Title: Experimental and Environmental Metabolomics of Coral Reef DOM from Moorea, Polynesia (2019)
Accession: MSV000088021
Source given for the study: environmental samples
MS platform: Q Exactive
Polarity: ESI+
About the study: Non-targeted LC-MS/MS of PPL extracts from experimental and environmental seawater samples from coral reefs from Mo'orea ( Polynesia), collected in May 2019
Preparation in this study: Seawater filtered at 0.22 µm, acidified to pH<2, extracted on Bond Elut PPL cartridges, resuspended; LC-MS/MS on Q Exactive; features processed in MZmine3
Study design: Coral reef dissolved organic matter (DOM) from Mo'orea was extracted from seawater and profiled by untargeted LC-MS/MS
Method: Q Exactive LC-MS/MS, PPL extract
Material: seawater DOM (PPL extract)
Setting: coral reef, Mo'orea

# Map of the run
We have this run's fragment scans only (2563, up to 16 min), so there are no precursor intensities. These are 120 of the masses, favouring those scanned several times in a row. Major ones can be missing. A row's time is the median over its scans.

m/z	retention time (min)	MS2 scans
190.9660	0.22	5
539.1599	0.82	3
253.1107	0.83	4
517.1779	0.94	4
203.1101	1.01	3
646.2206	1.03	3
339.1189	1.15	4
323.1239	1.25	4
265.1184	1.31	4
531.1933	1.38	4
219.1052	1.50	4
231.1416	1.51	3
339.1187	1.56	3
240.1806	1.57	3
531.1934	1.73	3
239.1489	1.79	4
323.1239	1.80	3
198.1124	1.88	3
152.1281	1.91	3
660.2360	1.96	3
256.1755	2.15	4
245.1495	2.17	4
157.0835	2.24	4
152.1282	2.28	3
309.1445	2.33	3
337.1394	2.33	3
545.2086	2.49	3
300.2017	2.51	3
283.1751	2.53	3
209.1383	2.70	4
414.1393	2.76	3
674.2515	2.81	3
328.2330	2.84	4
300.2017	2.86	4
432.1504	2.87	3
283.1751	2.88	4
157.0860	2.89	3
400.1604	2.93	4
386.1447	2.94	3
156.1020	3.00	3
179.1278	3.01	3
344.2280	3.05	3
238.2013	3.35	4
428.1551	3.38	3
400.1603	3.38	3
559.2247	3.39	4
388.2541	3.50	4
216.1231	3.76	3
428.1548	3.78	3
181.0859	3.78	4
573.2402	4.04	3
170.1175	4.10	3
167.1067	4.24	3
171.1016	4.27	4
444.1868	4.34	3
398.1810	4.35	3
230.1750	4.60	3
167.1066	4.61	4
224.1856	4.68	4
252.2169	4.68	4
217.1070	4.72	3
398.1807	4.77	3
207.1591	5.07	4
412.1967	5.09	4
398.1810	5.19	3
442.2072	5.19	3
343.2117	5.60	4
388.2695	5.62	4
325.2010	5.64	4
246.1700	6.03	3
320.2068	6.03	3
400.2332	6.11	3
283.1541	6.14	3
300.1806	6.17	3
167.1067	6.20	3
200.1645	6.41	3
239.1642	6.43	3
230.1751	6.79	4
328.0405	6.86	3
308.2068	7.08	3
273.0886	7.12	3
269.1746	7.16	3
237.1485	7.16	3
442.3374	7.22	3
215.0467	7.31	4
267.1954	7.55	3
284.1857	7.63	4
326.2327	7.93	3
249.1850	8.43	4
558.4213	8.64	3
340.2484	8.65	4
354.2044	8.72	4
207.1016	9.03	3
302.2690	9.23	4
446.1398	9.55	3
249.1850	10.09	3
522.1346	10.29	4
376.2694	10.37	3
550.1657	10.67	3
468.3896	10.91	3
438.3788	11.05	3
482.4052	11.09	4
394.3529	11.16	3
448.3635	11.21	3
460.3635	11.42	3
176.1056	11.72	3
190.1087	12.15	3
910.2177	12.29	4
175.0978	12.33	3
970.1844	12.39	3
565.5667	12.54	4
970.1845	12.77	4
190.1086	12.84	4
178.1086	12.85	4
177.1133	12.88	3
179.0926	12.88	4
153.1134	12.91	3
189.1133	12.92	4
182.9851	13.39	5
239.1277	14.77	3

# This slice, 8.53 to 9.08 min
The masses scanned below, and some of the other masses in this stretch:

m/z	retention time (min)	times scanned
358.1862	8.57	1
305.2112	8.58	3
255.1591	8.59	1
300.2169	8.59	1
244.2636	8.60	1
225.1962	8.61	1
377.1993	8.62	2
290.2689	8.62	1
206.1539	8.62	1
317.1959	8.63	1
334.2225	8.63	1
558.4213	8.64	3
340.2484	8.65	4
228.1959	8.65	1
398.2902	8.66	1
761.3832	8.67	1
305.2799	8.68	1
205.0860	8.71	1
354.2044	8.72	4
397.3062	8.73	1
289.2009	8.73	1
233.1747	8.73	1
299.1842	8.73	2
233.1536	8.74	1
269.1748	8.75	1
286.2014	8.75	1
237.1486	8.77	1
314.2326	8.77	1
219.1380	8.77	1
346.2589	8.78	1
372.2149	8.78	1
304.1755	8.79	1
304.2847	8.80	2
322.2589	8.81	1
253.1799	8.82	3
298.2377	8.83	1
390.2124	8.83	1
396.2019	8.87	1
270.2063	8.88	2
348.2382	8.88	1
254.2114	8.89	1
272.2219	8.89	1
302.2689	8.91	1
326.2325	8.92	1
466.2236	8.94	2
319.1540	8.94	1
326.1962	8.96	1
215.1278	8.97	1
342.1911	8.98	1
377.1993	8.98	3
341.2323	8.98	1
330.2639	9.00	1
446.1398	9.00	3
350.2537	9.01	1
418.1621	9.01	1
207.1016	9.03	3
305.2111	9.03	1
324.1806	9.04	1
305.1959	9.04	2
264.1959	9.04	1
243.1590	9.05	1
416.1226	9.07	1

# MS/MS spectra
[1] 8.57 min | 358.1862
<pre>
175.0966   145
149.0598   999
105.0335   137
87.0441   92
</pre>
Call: Ion C17H28NO7+, likely [M+NH4]+ of C17H24O7; structure open. (p = 0.98). Likely class: Benzene and substituted derivatives.
Possible structures for C17H24O7 [M+NH4]+ (probability): COC(=O)CCOCCOCCOCCOC(=O)c1ccccc1 (0.23); CCOCCOCC(=O)OCCOCCOC(=O)c1ccccc1 (in silico) (0.15); none of these (0.62)
Peak assignments: 87.0441 C4H7O2+; 105.0335 C7H5O+; 149.0598 C9H9O2+; 175.0966 C8H15O4+

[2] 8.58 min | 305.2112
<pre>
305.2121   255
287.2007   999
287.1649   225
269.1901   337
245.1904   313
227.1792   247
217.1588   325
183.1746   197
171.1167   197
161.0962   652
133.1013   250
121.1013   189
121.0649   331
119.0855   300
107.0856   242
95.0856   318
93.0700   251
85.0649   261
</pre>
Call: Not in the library, but it fragments like parthenolide (C=C1C(=O)OC2C1CCC(C)=CCCC1(C)OC21) offset by +56.0626 = +C4H8. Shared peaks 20, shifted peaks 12. That gives C19H28O3 ([M+H]+). The link is tentative.
Peak assignments: 93.0700 C7H9+; 95.0856 C7H11+; 107.0856 C8H11+; 119.0855 C9H11+; 121.0649 C8H9O+; 121.1013 C9H13+; 133.1013 C10H13+; 161.0962 C11H13O+; 171.1167 C13H15+; 217.1588 C15H21O+ (C4H8O2 lost); 227.1792 C17H23+ (C2H6O3 lost); 245.1904 C17H25O+ (C2H4O2 lost); 269.1901 C19H25O+ (2 H2O lost); 287.2007 C19H27O2+ (H2O lost); 305.2121 C19H29O3+ precursor

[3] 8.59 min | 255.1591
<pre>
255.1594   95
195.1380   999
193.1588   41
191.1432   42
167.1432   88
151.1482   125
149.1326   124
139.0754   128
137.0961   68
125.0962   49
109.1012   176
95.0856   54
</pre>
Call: Ion formula C14H23O4+; adduct and structure open. (p = 0.99).
Peak assignments: 95.0856 C7H11+; 109.1012 C8H13+; 125.0962 C8H13O+; 137.0961 C9H13O+; 139.0754 C8H11O2+; 149.1326 C11H17+; 151.1482 C11H19+; 167.1432 C11H19O+ (C3H4O3 lost); 191.1432 C13H19O+ (CH2O2 + H2O lost); 193.1588 C13H21O+ (CH2O3 lost); 195.1380 C12H19O2+ (C2H4O2 lost); 255.1594 C14H23O4+ precursor

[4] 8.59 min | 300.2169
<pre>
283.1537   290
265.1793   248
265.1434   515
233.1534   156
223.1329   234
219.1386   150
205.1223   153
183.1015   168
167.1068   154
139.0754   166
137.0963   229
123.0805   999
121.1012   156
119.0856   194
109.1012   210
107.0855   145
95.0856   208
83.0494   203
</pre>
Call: Ion C16H30NO4+, likely [M+NH4]+ of C16H26O4; structure open. (p = 0.95).
Peak assignments: 83.0494 C5H7O+; 95.0856 C7H11+; 107.0855 C8H11+; 109.1012 C8H13+; 119.0856 C9H11+; 121.1012 C9H13+; 123.0805 C8H11O+; 137.0963 C9H13O+; 139.0754 C8H11O2+; 167.1068 C10H15O2+; 183.1015 C10H15O3+; 205.1223 C13H17O2+; 219.1386 C14H19O2+; 223.1329 C13H19O3+; 233.1534 C15H21O2+; 265.1793 C16H25O3+ (H2O + NH3 lost)

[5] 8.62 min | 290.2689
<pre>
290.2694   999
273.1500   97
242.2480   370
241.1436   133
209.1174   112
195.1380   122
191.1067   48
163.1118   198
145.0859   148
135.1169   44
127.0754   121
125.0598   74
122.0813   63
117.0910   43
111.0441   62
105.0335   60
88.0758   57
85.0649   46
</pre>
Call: Ion formula C16H36NO3+; adduct and structure open. (p = 0.97). Likely class: Organonitrogen compounds.
Possible structures for C16H36NO3 [M]+ (probability): dodecyl-hydroxy-bis(2-hydroxyethyl)azanium, CCCCCCCCCCCC[N+](O)(CCO)CCO (0.24); none of these (0.76)
Peak assignments: 85.0649 C5H9O+; 88.0758 C4H10NO+; 117.0910 C6H13O2+; 122.0813 C4H12NO3+; 127.0754 C7H11O2+; 135.1169 C10H15+; 145.0859 C7H13O3+; 242.2480 C15H32NO+ (CH4O2 lost); 290.2694 C16H36NO3+ precursor

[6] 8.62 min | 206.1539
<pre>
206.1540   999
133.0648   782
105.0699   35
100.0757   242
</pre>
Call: Ion C13H20NO+, likely [M+H]+ of C13H19NO; structure open. (p = 0.96). Likely class: Benzene and substituted derivatives.
Peak assignments: 100.0757 C5H10NO+; 105.0699 C8H9+; 133.0648 C9H9O+ (C4H11N lost); 206.1540 C13H20NO+ precursor

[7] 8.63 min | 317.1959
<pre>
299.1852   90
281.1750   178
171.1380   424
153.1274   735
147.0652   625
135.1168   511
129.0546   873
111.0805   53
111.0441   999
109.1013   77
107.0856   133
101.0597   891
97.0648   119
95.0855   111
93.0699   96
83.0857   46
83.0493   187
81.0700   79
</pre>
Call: Ion formula C16H29O6+; adduct and structure open. (p = 1.00).
Peak assignments: 81.0700 C6H9+; 83.0493 C5H7O+; 83.0857 C6H11+; 93.0699 C7H9+; 95.0855 C7H11+; 97.0648 C6H9O+; 101.0597 C5H9O2+; 107.0856 C8H11+; 109.1013 C8H13+; 111.0441 C6H7O2+; 111.0805 C7H11O+; 129.0546 C6H9O3+; 135.1168 C10H15+; 147.0652 C6H11O4+; 153.1274 C10H17O+; 171.1380 C10H19O2+; 281.1750 C16H25O4+ (2 H2O lost); 299.1852 C16H27O5+ (H2O lost)

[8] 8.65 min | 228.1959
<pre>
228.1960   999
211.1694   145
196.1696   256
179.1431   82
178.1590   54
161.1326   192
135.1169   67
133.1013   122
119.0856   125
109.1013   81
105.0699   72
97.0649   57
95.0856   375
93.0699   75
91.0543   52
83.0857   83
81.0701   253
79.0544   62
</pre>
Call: Ion formula C13H26NO2+; adduct and structure open. (p = 1.00).
Peak assignments: 79.0544 C6H7+; 81.0701 C6H9+; 83.0857 C6H11+; 91.0543 C7H7+; 93.0699 C7H9+; 95.0856 C7H11+; 97.0649 C6H9O+; 105.0699 C8H9+; 109.1013 C8H13+; 119.0856 C9H11+; 133.1013 C10H13+; 135.1169 C10H15+; 161.1326 C12H17+; 178.1590 C12H20N+; 179.1431 C12H19O+; 196.1696 C12H22NO+ (CH4O lost); 211.1694 C13H23O2+ (NH3 lost); 228.1960 C13H26NO2+ precursor

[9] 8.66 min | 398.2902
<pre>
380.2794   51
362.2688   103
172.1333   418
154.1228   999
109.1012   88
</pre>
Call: Ion C22H40NO5+, likely [M+H]+ of C22H39NO5; structure open. (p = 0.97).
Possible structures for C22H39NO5 [M+H]+ (probability): O=C(O)CCCCCCCCCCCC(=O)NCC1(CC(=O)O)CCCCC1 (in silico) (0.10); none of these (0.90)
Peak assignments: 109.1012 C8H13+; 154.1228 C9H16NO+; 172.1333 C9H18NO2+; 362.2688 C22H36NO3+ (2 H2O lost); 380.2794 C22H38NO4+ (H2O lost)

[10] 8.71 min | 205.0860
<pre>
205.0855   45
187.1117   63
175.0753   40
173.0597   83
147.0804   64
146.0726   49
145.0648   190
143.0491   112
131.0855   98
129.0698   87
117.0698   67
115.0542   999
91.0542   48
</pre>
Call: Ion formula C12H13O3+; adduct and structure open. (p = 1.00).
Peak assignments: 91.0542 C7H7+; 115.0542 C9H7+ (C3H6O3 lost); 117.0698 C9H9+ (C3H4O3 lost); 129.0698 C10H9+ (C2H4O3 lost); 131.0855 C10H11+ (C2H2O3 lost); 143.0491 C10H7O+ (C2H6O2 lost); 145.0648 C10H9O+ (C2H4O2 lost); 147.0804 C10H11O+ (C2H2O2 lost); 173.0597 C11H9O2+ (CH4O lost); 175.0753 C11H11O2+ (CH2O lost); 205.0855 C12H13O3+ precursor

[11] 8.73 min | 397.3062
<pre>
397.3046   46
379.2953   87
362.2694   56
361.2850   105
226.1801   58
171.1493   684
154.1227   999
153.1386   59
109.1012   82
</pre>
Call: Ion C22H41N2O4+, likely [M+H]+ of C22H40N2O4; structure open. (p = 0.85). Likely class: Fatty Acyls.
Possible structures for C22H40N2O4 [M+H]+ (probability): NC(=O)CC1(CNC(=O)CCCCCCCCCCCC(=O)O)CCCCC1 (in silico) (0.11); none of these (0.89)
Peak assignments: 109.1012 C8H13+; 153.1386 C9H17N2+; 154.1227 C9H16NO+; 171.1493 C9H19N2O+; 226.1801 C13H24NO2+; 361.2850 C22H37N2O2+ (2 H2O lost); 362.2694 C22H36NO3+ (H2O + NH3 lost); 379.2953 C22H39N2O3+ (H2O lost); 397.3046 C22H41N2O4+ precursor

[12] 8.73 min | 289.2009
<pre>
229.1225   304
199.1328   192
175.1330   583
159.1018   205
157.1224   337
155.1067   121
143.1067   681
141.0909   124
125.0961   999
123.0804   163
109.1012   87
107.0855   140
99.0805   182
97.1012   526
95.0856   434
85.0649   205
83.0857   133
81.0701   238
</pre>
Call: Ion C15H29O5+, likely [M+H]+ of C15H28O5; structure open. (p = 0.94).
Peak assignments: 81.0701 C6H9+; 83.0857 C6H11+; 85.0649 C5H9O+; 95.0856 C7H11+; 97.1012 C7H13+; 99.0805 C6H11O+; 107.0855 C8H11+; 109.1012 C8H13+; 123.0804 C8H11O+; 125.0961 C8H13O+; 141.0909 C8H13O2+; 143.1067 C8H15O2+; 155.1067 C9H15O2+; 157.1224 C9H17O2+; 159.1018 C8H15O3+; 175.1330 C9H19O3+; 199.1328 C11H19O3+ (C4H10O2 lost)

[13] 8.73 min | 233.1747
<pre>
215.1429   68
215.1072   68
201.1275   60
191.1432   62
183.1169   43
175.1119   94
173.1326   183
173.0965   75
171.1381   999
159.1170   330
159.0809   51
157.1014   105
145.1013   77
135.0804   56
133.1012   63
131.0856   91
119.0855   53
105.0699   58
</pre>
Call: Ion C12H25O4+, likely [M+H]+ of C12H24O4; structure open. (p = 0.98).
Peak assignments: 105.0699 C8H9+; 119.0855 C9H11+; 131.0856 C10H11+; 133.1012 C10H13+; 135.0804 C9H11O+; 145.1013 C11H13+; 171.1381 C10H19O2+ (C2H6O2 lost)

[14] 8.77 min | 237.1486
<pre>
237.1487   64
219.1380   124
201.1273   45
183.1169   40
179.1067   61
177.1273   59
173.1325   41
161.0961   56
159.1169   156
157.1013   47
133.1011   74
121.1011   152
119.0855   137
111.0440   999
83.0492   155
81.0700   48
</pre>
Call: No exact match. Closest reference: 7-methylidene-10-oxo-4-propan-2-ylundec-5-enoic acid, C=C(C=CC(CCC(=O)O)C(C)C)CCC(C)=O ([M+H]+ 253.1798), shifted by -16.0313 (-CH4). (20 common, 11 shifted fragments) Formula C14H20O3, [M+H]+. Treat the relationship as a lead only.
Peak assignments: 81.0700 C6H9+; 111.0440 C6H7O2+; 119.0855 C9H11+; 121.1011 C9H13+; 133.1011 C10H13+; 157.1013 C12H13+; 159.1169 C12H15+ (C2H6O3 lost); 161.0961 C11H13O+ (C3H8O2 lost); 173.1325 C13H17+ (CH2O2 + H2O lost); 177.1273 C12H17O+ (C2H4O2 lost); 179.1067 C11H15O2+ (C3H6O lost); 183.1169 C14H15+ (3 H2O lost); 201.1273 C14H17O+ (2 H2O lost); 219.1380 C14H19O2+ (H2O lost); 237.1487 C14H21O3+ precursor

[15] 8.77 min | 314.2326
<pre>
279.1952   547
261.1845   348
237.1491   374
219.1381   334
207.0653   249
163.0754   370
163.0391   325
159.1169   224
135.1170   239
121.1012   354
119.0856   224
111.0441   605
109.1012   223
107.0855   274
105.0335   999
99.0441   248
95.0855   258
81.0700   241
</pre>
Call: Ion C17H32NO4+, likely [M+NH4]+ of C17H28O4; structure open. (p = 0.90).
Peak assignments: 81.0700 C6H9+; 95.0855 C7H11+; 99.0441 C5H7O2+; 105.0335 C7H5O+; 107.0855 C8H11+; 109.1012 C8H13+; 111.0441 C6H7O2+; 119.0856 C9H11+; 121.1012 C9H13+; 135.1170 C10H15+; 159.1169 C12H15+; 163.0754 C10H11O2+; 219.1381 C14H19O2+; 237.1491 C14H21O3+; 261.1845 C17H25O2+ (2 H2O + NH3 lost); 279.1952 C17H27O3+ (H2O + NH3 lost)

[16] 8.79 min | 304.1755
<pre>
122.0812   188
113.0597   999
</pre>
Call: Ion formula C14H26NO6+; adduct and structure open. (p = 1.00). Likely class: Carboxylic acids and derivatives.
Peak assignments: 113.0597 C6H9O2+

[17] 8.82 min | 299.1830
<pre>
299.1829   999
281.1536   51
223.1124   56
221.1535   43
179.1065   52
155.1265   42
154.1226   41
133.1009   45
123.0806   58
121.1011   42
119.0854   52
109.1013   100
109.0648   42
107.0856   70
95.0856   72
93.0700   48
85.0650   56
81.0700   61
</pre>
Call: Ion C14H28NaO5+, likely [M+Na]+ of C14H28O5; structure open. Another ion of the same compound would help confirm this. (p = 0.92).
Peak assignments: 81.0700 C6H9+; 85.0650 C5H9O+; 93.0700 C7H9+; 95.0856 C7H11+; 107.0856 C8H11+; 109.0648 C7H9O+; 109.1013 C8H13+; 119.0854 C9H11+; 121.1011 C9H13+; 123.0806 C8H11O+; 133.1009 C10H13+; 179.1065 C11H15O2+; 221.1535 C14H21O2+; 299.1829 C14H28NaO5+ precursor

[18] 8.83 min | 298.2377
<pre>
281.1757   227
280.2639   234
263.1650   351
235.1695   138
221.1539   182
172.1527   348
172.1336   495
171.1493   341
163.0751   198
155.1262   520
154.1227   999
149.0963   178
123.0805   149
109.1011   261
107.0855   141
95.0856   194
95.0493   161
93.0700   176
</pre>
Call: Ion formula C17H32NO3+; adduct and structure open. (p = 0.99).
Peak assignments: 93.0700 C7H9+; 95.0493 C6H7O+; 95.0856 C7H11+; 107.0855 C8H11+; 109.1011 C8H13+; 123.0805 C8H11O+; 149.0963 C10H13O+; 154.1227 C9H16NO+; 163.0751 C10H11O2+; 172.1336 C9H18NO2+; 221.1539 C14H21O2+; 235.1695 C15H23O2+

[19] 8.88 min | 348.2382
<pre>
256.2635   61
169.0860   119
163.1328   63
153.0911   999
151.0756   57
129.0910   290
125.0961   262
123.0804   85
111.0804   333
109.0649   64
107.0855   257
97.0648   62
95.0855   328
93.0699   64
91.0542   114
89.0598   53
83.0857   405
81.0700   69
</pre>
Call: Ion formula C17H34NO6+; adduct and structure open. (p = 0.98).
Peak assignments: 81.0700 C6H9+; 83.0857 C6H11+; 89.0598 C4H9O2+; 91.0542 C7H7+; 93.0699 C7H9+; 95.0855 C7H11+; 97.0648 C6H9O+; 107.0855 C8H11+; 109.0649 C7H9O+; 111.0804 C7H11O+; 123.0804 C8H11O+; 125.0961 C8H13O+; 129.0910 C7H13O2+; 151.0756 C9H11O2+; 153.0911 C9H13O2+; 163.1328 C8H19O3+; 169.0860 C9H13O3+

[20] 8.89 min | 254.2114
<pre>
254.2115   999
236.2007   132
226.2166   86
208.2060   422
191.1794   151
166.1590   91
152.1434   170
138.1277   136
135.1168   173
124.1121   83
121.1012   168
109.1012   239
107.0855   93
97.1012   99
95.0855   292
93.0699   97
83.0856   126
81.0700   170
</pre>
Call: Ion formula C15H28NO2+; adduct and structure open. (p = 0.99).
Peak assignments: 81.0700 C6H9+; 83.0856 C6H11+; 93.0699 C7H9+; 95.0855 C7H11+; 97.1012 C7H13+; 107.0855 C8H11+; 109.1012 C8H13+; 121.1012 C9H13+; 124.1121 C8H14N+; 135.1168 C10H15+; 138.1277 C9H16N+; 152.1434 C10H18N+; 166.1590 C11H20N+ (C4H8O2 lost); 191.1794 C14H23+ (CH5NO2 lost); 208.2060 C14H26N+ (CH2O2 lost); 226.2166 C14H28NO+ (CO lost); 236.2007 C15H26NO+ (H2O lost); 254.2115 C15H28NO2+ precursor

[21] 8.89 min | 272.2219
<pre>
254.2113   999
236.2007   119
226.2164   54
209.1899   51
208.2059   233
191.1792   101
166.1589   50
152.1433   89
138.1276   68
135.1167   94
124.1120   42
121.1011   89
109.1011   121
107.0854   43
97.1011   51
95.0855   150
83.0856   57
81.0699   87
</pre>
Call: Ion C15H30NO3+, likely [M+H]+ of C15H29NO3; structure open. (p = 0.98).
Possible structures for C15H29NO3 [M+H]+ (probability): 15-amino-15-oxopentadecanoic acid, NC(=O)CCCCCCCCCCCCCC(=O)O (in silico) (0.16); none of these (0.84)
Peak assignments: 81.0699 C6H9+; 83.0856 C6H11+; 95.0855 C7H11+; 97.1011 C7H13+; 107.0854 C8H11+; 109.1011 C8H13+; 121.1011 C9H13+; 124.1120 C8H14N+; 135.1167 C10H15+; 138.1276 C9H16N+; 152.1433 C10H18N+; 166.1589 C11H20N+; 191.1792 C14H23+; 208.2059 C14H26N+ (CH2O2 + H2O lost); 209.1899 C14H25O+ (CH5NO2 lost); 226.2164 C14H28NO+ (CH2O2 lost); 236.2007 C15H26NO+ (2 H2O lost); 254.2113 C15H28NO2+ (H2O lost)

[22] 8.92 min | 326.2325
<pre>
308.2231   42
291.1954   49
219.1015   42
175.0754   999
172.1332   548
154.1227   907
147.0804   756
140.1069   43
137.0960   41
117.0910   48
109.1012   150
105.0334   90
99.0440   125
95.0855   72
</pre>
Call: Ion formula C18H32NO4+; adduct and structure open. (p = 0.99).
Peak assignments: 95.0855 C7H11+; 99.0440 C5H7O2+; 105.0334 C7H5O+; 109.1012 C8H13+; 117.0910 C6H13O2+; 137.0960 C9H13O+; 140.1069 C8H14NO+; 147.0804 C10H11O+; 154.1227 C9H16NO+; 172.1332 C9H18NO2+; 175.0754 C11H11O2+; 291.1954 C18H27O3+ (H2O + NH3 lost); 308.2231 C18H30NO3+ (H2O lost)

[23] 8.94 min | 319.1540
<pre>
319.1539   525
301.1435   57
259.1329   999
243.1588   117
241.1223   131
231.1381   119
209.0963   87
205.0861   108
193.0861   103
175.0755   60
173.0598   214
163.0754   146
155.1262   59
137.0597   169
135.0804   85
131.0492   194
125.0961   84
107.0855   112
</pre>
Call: Ion formula C18H23O5+; adduct and structure open. (p = 0.99).
Peak assignments: 107.0855 C8H11+; 125.0961 C8H13O+; 131.0492 C9H7O+; 135.0804 C9H11O+; 137.0597 C8H9O2+; 163.0754 C10H11O2+; 173.0598 C11H9O2+; 175.0755 C11H11O2+; 193.0861 C11H13O3+; 205.0861 C12H13O3+; 209.0963 C15H13O+; 231.1381 C15H19O2+ (C3H4O3 lost); 241.1223 C16H17O2+ (C2H6O3 lost); 259.1329 C16H19O3+ (C2H4O2 lost); 301.1435 C18H21O4+ (H2O lost); 319.1539 C18H23O5+ precursor

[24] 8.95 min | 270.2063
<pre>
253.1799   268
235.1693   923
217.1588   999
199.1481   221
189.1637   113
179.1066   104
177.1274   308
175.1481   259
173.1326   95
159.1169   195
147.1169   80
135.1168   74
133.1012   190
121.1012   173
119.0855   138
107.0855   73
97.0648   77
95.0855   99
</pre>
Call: Ion C15H28NO3+, likely [M+NH4]+ of C15H24O3; structure open. (p = 1.00).
Peak assignments: 95.0855 C7H11+; 97.0648 C6H9O+; 107.0855 C8H11+; 119.0855 C9H11+; 121.1012 C9H13+; 133.1012 C10H13+; 135.1168 C10H15+; 147.1169 C11H15+; 159.1169 C12H15+; 173.1326 C13H17+; 175.1481 C13H19+; 177.1274 C12H17O+; 189.1637 C14H21+; 199.1481 C15H19+; 217.1588 C15H21O+ (2 H2O + NH3 lost); 235.1693 C15H23O2+ (H2O + NH3 lost); 253.1799 C15H25O3+ (NH3 lost)

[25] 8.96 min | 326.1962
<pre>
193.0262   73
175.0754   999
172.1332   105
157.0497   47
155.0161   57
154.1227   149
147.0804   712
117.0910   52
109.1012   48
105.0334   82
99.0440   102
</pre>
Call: Ion C17H28NO5+, likely [M+NH4]+ of C17H24O5; structure open. (p = 0.95).
Possible structures for C17H24O5 [M+NH4]+ (probability): CCOCCOCCOC(=O)CCCC(=O)c1ccccc1 (in silico) (0.12); none of these (0.88)
Peak assignments: 99.0440 C5H7O2+; 105.0334 C7H5O+; 109.1012 C8H13+; 117.0910 C6H13O2+; 147.0804 C10H11O+; 154.1227 C9H16NO+; 157.0497 C7H9O4+; 172.1332 C9H18NO2+; 175.0754 C11H11O2+

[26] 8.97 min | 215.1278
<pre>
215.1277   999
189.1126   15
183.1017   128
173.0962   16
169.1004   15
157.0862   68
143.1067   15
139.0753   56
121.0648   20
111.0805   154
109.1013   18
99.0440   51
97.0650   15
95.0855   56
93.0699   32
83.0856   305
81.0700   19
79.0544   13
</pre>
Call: Ion formula C11H19O4+; adduct and structure open. (p = 0.99).
Peak assignments: 79.0544 C6H7+; 81.0700 C6H9+; 83.0856 C6H11+; 93.0699 C7H9+; 95.0855 C7H11+; 97.0650 C6H9O+; 99.0440 C5H7O2+; 109.1013 C8H13+; 111.0805 C7H11O+; 121.0648 C8H9O+; 139.0753 C8H11O2+ (C3H8O2 lost); 143.1067 C8H15O2+ (C3H4O2 lost); 157.0862 C8H13O3+ (C3H6O lost); 183.1017 C10H15O3+ (CH4O lost); 189.1126 C9H17O4+ (C2H2 lost); 215.1277 C11H19O4+ precursor

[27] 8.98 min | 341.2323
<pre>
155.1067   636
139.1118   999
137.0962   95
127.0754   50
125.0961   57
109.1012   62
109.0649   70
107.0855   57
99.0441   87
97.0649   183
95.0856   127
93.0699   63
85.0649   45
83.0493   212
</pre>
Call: Ion formula C19H33O5+; adduct and structure open. (p = 0.91).
Peak assignments: 83.0493 C5H7O+; 85.0649 C5H9O+; 93.0699 C7H9+; 95.0856 C7H11+; 97.0649 C6H9O+; 99.0441 C5H7O2+; 107.0855 C8H11+; 109.0649 C7H9O+; 109.1012 C8H13+; 125.0961 C8H13O+; 127.0754 C7H11O2+; 137.0962 C9H13O+; 139.1118 C9H15O+; 155.1067 C9H15O2+

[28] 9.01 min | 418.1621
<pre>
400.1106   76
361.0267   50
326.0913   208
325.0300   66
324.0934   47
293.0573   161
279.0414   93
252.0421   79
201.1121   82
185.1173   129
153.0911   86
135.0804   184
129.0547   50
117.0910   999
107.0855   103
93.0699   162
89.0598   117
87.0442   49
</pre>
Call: By mass alone: 153.0911 C9H13O2+, 135.0804 C9H11O+, 117.0910 C6H13O2+, 107.0855 C8H11+, 93.0699 C7H9+, 89.0598 C4H9O2+. No confident formula. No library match.

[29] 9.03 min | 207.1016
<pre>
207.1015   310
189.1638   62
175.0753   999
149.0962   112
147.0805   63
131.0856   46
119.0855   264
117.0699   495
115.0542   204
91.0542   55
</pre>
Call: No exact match. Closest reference: Sinapyl alcohol, COc1cc(C=CCO)cc(OC)c1O ([M+H-H2O]+ 193.0859), shifted by +14.0157 (+CH2). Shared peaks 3, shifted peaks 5. Ion formula C12H15O3+. The formula is firmer than the structure.
Peak assignments: 91.0542 C7H7+; 115.0542 C9H7+ (C3H8O3 lost); 117.0699 C9H9+ (C3H6O3 lost); 119.0855 C9H11+ (C3H4O3 lost); 147.0805 C10H11O+ (C2H4O2 lost); 175.0753 C11H11O2+ (CH4O lost); 207.1015 C12H15O3+ precursor

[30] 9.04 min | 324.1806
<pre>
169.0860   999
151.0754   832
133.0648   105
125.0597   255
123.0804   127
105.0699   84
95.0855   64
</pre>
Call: Ion formula C17H26NO5+; adduct and structure open. (p = 1.00).
Peak assignments: 95.0855 C7H11+; 105.0699 C8H9+; 123.0804 C8H11O+; 125.0597 C7H9O2+; 133.0648 C9H9O+; 151.0754 C9H11O2+; 169.0860 C9H13O3+

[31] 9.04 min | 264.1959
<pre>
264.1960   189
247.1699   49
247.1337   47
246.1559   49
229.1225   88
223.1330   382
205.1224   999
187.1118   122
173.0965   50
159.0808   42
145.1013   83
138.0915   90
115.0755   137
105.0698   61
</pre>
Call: Ion formula C16H26NO2+; adduct and structure open. (p = 0.96).
Peak assignments: 105.0698 C8H9+; 115.0755 C6H11O2+; 138.0915 C8H12NO+; 145.1013 C11H13+; 187.1118 C13H15O+; 205.1224 C13H17O2+ (C3H9N lost); 247.1699 C16H23O2+ (NH3 lost); 264.1960 C16H26NO2+ precursor

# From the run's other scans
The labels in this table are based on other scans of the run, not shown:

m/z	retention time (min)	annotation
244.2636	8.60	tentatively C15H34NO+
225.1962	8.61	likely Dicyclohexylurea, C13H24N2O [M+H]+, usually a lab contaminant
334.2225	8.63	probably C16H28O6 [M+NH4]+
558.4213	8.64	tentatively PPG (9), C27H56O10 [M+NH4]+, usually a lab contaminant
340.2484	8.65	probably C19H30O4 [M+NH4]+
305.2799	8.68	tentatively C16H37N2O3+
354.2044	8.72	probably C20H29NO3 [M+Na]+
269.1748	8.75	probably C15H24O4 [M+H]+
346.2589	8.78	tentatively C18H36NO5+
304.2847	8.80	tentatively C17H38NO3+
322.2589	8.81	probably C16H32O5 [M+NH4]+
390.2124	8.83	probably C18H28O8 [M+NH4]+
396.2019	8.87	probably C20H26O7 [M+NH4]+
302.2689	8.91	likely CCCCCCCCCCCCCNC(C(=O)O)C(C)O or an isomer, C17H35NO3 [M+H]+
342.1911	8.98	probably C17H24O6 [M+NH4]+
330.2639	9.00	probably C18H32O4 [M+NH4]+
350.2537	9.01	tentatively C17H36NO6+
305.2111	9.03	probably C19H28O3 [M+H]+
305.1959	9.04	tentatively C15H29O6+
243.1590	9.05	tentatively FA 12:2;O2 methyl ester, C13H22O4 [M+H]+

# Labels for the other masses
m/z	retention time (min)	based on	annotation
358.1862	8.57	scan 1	probably C17H24O7 [M+NH4]+
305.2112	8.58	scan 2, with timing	probably [M+H-H2O]+ of the molecule that gives 340.2484 (C19H30O4)
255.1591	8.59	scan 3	C14H23O4+
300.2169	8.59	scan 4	probably C16H26O4 [M+NH4]+
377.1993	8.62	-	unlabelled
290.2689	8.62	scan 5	C16H36NO3+
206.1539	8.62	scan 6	probably C13H19NO [M+H]+
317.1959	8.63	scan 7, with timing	probably [M+H]+ of the molecule that gives 334.2225 (C16H28O6)
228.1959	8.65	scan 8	C13H26NO2+
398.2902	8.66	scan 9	probably C22H39NO5 [M+H]+
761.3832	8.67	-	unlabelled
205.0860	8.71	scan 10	C12H13O3+
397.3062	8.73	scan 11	probably C22H40N2O4 [M+H]+
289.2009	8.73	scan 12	probably C15H28O5 [M+H]+
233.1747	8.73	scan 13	probably C12H24O4 [M+H]+
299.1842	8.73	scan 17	probably C14H28O5 [M+Na]+
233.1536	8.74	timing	probably [M+H-2H2O]+ of the molecule that gives 269.1748 (C15H24O4)
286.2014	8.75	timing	probably [M+NH4]+ of the molecule that gives 269.1748 (C15H24O4)
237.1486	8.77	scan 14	probably C14H20O3 [M+H]+
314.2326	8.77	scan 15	probably C17H28O4 [M+NH4]+
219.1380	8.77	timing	probably [M+H-H2O]+ of the molecule that gives 237.1486 (C14H20O3)
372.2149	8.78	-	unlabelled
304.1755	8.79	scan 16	C14H26NO6+
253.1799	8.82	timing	probably [M+H]+ of the molecule that gives 270.2063 (C15H24O3)
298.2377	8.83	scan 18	C17H32NO3+
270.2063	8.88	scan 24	probably C15H24O3 [M+NH4]+
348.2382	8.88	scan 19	C17H34NO6+
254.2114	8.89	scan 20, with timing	probably [M+H-H2O]+ of the molecule that gives 272.2219 (C15H29NO3)
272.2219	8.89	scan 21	probably C15H29NO3 [M+H]+
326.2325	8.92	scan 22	C18H32NO4+
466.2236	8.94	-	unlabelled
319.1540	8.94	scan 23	C18H23O5+
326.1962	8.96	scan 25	probably C17H24O5 [M+NH4]+
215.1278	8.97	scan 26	C11H19O4+
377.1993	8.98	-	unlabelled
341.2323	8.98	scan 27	C19H33O5+
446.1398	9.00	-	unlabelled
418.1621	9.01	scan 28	unlabelled
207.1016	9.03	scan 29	C12H15O3+
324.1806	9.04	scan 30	C17H26NO5+
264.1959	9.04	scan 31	C16H26NO2+
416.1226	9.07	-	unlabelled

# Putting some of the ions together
- At 8.63 min, 2 masses probably come from one molecule, C16H28O6: 334.2225 [M+NH4]+ and 317.1959 [M+H]+.
- At 8.65 min, 2 masses probably come from one molecule, C19H30O4: 340.2484 [M+NH4]+ and 305.2112 [M+H-H2O]+.
- At 8.75 min, 3 masses probably come from one molecule, C15H24O4: 269.1748 [M+H]+, 286.2014 [M+NH4]+ and 233.1536 [M+H-2H2O]+.
- At 8.77 min, 2 masses probably come from one molecule, C14H20O3: 237.1486 [M+H]+ and 219.1380 [M+H-H2O]+.
- At 8.88 min, 2 masses probably come from one molecule, C15H24O3: 270.2063 [M+NH4]+ and 253.1799 [M+H]+.
- At 8.89 min, 2 masses probably come from one molecule, C15H29NO3: 272.2219 [M+H]+ and 254.2114 [M+H-H2O]+.